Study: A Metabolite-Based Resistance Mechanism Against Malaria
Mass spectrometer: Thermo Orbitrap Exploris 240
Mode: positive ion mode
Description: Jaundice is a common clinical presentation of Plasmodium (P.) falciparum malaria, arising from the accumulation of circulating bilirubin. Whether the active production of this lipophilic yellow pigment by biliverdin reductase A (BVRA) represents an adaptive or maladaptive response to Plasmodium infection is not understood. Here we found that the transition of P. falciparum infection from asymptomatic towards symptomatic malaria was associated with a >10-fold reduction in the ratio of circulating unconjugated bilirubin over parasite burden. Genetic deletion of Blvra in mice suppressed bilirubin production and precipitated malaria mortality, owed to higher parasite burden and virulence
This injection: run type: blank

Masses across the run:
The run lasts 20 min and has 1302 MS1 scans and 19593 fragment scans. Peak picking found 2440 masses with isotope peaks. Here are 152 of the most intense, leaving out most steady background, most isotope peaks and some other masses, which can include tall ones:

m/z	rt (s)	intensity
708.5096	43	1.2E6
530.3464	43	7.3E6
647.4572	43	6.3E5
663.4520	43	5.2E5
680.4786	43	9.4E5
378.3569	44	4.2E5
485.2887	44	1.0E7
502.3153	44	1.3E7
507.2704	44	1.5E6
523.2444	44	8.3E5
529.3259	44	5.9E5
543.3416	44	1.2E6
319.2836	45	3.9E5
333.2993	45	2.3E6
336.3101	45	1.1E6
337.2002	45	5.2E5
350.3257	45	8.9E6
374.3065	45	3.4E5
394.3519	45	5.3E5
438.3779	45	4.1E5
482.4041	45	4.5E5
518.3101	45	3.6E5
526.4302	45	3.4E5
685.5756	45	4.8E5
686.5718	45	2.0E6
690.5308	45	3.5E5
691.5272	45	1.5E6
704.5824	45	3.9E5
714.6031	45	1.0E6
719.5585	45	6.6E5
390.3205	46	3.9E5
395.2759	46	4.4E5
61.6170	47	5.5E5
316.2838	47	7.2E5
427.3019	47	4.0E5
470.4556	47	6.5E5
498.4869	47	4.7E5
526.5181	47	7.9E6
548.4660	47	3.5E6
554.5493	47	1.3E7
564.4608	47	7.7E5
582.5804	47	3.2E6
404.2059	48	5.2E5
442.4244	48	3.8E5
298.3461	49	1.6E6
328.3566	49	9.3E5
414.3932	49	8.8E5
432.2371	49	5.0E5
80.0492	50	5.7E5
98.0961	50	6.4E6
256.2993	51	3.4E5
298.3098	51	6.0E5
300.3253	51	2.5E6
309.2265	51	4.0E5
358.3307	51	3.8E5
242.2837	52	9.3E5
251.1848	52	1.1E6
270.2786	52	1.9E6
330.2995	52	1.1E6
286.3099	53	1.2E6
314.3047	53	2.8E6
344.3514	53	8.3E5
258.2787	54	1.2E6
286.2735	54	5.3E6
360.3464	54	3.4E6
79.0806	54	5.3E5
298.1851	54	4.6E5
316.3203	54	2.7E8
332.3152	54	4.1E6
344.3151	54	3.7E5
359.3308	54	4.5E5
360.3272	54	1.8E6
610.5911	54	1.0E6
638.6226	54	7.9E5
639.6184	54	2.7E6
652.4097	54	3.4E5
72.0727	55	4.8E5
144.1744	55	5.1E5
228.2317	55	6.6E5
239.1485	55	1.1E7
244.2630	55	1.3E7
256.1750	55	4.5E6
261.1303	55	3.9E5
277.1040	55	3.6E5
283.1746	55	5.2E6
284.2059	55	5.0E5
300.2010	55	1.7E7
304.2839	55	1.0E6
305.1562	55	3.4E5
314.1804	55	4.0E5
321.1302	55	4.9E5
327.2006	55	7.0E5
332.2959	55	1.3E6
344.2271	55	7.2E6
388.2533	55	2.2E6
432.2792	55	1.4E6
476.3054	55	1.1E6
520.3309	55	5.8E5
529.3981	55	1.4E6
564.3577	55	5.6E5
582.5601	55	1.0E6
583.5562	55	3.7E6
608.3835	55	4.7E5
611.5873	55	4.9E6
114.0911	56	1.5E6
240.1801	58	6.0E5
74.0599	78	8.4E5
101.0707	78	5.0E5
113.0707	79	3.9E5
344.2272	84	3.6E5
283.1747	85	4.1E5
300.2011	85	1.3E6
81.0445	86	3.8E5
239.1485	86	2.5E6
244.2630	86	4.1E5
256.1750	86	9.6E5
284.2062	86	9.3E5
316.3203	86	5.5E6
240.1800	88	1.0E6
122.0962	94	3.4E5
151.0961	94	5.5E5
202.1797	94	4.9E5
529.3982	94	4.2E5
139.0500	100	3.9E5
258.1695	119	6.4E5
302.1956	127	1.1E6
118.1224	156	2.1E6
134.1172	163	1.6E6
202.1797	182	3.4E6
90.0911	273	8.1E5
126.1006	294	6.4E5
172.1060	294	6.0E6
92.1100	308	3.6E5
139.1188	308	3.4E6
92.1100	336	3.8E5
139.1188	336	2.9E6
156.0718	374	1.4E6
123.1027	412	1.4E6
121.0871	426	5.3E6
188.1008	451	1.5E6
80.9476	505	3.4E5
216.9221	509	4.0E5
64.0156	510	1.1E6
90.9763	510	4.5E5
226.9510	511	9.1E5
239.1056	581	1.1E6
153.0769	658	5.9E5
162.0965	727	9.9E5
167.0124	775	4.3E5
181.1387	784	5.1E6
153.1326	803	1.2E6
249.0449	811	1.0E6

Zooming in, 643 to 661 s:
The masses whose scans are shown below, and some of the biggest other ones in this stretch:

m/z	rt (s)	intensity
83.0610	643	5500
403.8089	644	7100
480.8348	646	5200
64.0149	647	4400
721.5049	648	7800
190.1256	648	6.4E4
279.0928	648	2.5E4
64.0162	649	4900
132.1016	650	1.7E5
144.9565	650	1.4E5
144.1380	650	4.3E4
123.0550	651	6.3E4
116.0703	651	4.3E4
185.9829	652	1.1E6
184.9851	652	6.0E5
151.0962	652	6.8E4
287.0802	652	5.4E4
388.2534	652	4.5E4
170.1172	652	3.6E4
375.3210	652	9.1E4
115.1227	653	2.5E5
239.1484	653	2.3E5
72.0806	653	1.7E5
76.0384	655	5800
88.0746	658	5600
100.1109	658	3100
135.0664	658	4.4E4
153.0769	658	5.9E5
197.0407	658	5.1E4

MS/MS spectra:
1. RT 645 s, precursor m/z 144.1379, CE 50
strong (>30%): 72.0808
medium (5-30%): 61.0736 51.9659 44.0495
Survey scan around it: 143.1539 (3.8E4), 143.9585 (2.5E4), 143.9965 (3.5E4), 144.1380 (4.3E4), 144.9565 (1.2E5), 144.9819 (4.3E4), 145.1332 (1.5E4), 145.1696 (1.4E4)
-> Ion C8H18NO+, likely [M+H]+ of C8H17NO; structure open. The spectrum may be mixed.
Annotated peaks:
  72.0808 = C4H10N+ loss of C4H8O
  44.0495 = C2H6N+

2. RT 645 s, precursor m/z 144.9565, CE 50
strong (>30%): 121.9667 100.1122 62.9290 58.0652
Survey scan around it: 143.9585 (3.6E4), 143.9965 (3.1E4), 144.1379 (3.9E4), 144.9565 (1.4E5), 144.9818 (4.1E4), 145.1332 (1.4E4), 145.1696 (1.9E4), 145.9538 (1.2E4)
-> Reads as inorganic or metal-containing ion.

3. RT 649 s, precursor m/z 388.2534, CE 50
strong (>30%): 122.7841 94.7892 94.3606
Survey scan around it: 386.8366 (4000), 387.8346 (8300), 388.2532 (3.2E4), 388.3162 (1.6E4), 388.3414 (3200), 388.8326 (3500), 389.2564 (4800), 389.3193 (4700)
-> Ion formula probably C16H38NO9+. This scan alone may not settle the call. Much of the strong signal is not assigned to this ion.

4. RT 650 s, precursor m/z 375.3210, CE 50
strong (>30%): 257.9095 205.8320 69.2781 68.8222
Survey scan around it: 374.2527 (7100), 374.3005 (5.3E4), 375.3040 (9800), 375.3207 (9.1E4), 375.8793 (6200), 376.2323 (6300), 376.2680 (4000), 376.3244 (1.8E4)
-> Ion formula probably C20H43N2O4+. This scan alone may not settle the call. Much of the strong signal is not assigned to this ion.

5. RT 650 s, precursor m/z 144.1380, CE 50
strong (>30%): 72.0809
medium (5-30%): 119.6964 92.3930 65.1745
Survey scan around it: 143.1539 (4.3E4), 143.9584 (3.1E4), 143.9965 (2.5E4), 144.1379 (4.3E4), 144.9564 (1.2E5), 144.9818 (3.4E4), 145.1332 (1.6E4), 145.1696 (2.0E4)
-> Ion C8H18NO+, likely [M+H]+ of C8H17NO; structure open. This scan alone may not settle the call. The spectrum may be mixed.
Annotated peaks:
  72.0809 = C4H10N+ loss of C4H8O

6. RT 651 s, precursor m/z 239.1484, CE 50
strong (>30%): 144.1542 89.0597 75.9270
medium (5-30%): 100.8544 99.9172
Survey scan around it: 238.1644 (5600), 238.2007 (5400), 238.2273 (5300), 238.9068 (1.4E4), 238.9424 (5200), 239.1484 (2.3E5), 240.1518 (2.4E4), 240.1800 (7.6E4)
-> Ion formula probably C10H23O6+. Much of the strong signal is not assigned to this ion.

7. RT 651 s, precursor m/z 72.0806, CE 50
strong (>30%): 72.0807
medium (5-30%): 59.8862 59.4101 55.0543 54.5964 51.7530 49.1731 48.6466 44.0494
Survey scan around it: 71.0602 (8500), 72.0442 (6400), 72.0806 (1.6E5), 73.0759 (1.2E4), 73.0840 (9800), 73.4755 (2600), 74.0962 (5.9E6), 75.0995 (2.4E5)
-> Ion C4H10N+, likely [M+H]+ of C4H9N; structure open.

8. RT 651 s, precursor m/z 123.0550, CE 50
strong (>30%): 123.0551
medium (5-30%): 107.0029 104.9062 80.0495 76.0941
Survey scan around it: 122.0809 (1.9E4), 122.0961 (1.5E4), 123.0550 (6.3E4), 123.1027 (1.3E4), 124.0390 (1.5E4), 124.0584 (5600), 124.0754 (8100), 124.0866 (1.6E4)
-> Ion C6H7N2O+, likely [M+H]+ of C6H6N2O; structure open.

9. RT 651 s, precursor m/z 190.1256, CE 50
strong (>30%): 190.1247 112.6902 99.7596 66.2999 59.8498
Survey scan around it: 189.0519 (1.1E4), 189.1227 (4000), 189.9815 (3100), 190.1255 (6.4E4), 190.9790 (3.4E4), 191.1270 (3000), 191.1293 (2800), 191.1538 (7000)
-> Ion formula probably C9H20NOS+. This scan alone may not settle the call. Much of the strong signal is not assigned to this ion.

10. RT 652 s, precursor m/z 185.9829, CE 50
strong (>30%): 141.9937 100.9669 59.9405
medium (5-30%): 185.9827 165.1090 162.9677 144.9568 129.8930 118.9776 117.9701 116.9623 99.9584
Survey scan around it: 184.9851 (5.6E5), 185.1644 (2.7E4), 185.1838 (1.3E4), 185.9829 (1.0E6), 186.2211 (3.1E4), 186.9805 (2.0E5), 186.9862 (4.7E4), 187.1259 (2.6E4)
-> Reads as inorganic or metal-containing ion.

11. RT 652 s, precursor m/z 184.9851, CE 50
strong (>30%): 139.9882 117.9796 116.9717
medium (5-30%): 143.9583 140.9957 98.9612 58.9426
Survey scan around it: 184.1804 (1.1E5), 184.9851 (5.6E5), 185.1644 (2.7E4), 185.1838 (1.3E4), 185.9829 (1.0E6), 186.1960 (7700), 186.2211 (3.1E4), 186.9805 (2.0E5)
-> Reads as inorganic or metal-containing ion.

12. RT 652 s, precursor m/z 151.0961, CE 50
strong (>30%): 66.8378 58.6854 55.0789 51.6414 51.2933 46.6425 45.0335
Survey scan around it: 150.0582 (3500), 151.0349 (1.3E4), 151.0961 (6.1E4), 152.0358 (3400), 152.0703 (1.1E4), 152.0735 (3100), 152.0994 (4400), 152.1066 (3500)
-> The ion is C6H15O4+. Much of the strong signal is not assigned to this ion.

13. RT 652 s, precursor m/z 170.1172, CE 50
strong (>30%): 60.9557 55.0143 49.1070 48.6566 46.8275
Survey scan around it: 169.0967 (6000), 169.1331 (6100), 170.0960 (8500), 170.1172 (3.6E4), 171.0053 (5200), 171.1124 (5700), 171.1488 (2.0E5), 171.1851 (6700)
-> Ion formula probably C9H16NO2+. This scan alone may not settle the call. Much of the strong signal is not assigned to this ion.

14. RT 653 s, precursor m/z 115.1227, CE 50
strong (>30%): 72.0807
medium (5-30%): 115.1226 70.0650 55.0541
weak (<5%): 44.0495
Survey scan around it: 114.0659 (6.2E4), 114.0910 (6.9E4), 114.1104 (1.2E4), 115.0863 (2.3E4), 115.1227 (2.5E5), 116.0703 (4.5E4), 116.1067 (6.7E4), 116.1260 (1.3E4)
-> Ion C6H15N2+, likely [M+H]+ of C6H14N2; structure open.
Annotated peaks:
  115.1226 = C6H15N2+ precursor
  72.0807 = C4H10N+ loss of C2H5N
  70.0650 = C4H8N+ loss of C2H7N
  55.0541 = C4H7+ loss of C2H8N2
Candidates for C6H14N2 [M+H]+, with the chance of each:
  2,4,5-trimethylimidazolidine, CC1NC(C)C(C)N1 0.05
  2-methyl-1,3-diazepane, CC1NCCCCN1 0.04
  N'-ethenylbutane-1,4-diamine, C=CNCCCCN 0.04
  2-(aziridin-1-yl)-2-methylpropan-1-amine, CC(C)(CN)N1CC1 0.03
  other 0.84

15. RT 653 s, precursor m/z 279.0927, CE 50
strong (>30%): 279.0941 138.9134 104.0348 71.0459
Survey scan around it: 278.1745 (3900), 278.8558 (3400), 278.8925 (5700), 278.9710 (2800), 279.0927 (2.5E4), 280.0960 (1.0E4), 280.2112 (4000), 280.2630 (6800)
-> Ion formula probably C18H16OP+. This scan alone may not settle the call. Much of the strong signal is not assigned to this ion.

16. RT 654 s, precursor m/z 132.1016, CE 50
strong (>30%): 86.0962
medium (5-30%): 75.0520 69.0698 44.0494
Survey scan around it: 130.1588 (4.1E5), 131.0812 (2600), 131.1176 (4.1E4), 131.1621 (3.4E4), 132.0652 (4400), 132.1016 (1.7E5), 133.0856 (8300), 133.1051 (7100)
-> [M+H]+ of C6H13NO2; probably Leucine, CC(C)CC(N)C(=O)O or a near isomer.
Annotated peaks:
  86.0962 = C5H12N+ loss of CH2O2
  69.0698 = C5H9+ loss of CH5NO2
  44.0494 = C2H6N+ loss of C4H8O2

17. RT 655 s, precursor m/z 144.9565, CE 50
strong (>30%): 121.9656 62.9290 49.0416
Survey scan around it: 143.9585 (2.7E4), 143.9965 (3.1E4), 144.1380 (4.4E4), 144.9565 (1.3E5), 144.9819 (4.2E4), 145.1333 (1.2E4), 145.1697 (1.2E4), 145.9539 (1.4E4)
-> Reads as inorganic or metal-containing ion.

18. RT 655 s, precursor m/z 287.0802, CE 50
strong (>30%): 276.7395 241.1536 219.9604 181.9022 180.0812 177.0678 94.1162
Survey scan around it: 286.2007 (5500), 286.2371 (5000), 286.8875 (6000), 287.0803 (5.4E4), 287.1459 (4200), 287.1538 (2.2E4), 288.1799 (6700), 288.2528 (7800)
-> Ion formula probably C9H21O6P2+. This scan alone may not settle the call. Much of the strong signal is not assigned to this ion.

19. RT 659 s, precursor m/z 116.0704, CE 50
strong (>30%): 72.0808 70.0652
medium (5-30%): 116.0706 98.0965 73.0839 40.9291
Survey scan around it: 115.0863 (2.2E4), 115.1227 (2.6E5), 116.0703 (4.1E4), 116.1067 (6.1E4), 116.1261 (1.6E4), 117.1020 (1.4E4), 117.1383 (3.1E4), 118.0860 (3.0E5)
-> Ion C5H10NO2+, likely [M+H]+ of C5H9NO2; structure open. The spectrum may be mixed.
Annotated peaks:
  116.0706 = C5H10NO2+ precursor
  72.0808 = C4H10N+ loss of CO2
  70.0652 = C4H8N+ loss of CH2O2

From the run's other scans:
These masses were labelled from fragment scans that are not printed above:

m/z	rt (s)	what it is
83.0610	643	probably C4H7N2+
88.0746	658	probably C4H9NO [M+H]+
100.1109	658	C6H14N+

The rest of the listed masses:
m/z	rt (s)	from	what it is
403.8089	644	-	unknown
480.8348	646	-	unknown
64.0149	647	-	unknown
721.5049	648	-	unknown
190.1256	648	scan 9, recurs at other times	tentatively C9H20NOS+ (the spectrum may be mixed) (perhaps background, or a peak's tail)
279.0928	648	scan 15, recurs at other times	tentatively C18H16OP+ (the spectrum may be mixed) (perhaps background, or a peak's tail)
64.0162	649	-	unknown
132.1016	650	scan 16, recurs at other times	likely Leucine or an isomer, C6H13NO2 [M+H]+ (perhaps background, or a peak's tail)
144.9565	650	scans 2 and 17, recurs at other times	probably an inorganic or metal-containing ion (perhaps background, or a peak's tail)
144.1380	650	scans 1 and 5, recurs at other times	probably C8H17NO [M+H]+ (the spectrum may be mixed) (perhaps background, or a peak's tail)
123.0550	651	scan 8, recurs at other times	probably C6H6N2O [M+H]+ (perhaps background, or a peak's tail)
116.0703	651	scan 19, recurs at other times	probably C5H9NO2 [M+H]+ (the spectrum may be mixed) (perhaps background, or a peak's tail)
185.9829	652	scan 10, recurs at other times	probably an inorganic or metal-containing ion (perhaps background, or a peak's tail)
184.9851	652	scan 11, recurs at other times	probably an inorganic or metal-containing ion (perhaps background, or a peak's tail)
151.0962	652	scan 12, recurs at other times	probably C6H15O4+ (the spectrum may be mixed) (perhaps background, or a peak's tail)
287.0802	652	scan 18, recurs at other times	tentatively C9H21O6P2+ (the spectrum may be mixed) (perhaps background, or a peak's tail)
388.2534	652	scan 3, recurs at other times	tentatively C16H38NO9+ (the spectrum may be mixed) (perhaps background, or a peak's tail)
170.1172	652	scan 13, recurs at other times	tentatively C9H16NO2+ (the spectrum may be mixed) (perhaps background, or a peak's tail)
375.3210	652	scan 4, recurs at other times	tentatively C20H43N2O4+ (the spectrum may be mixed) (perhaps background, or a peak's tail)
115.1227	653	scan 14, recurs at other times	probably C6H14N2 [M+H]+ (perhaps background, or a peak's tail)
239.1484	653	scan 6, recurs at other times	tentatively C10H23O6+ (the spectrum may be mixed) (perhaps background, or a peak's tail)
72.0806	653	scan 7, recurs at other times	probably C4H9N [M+H]+ (perhaps background, or a peak's tail)
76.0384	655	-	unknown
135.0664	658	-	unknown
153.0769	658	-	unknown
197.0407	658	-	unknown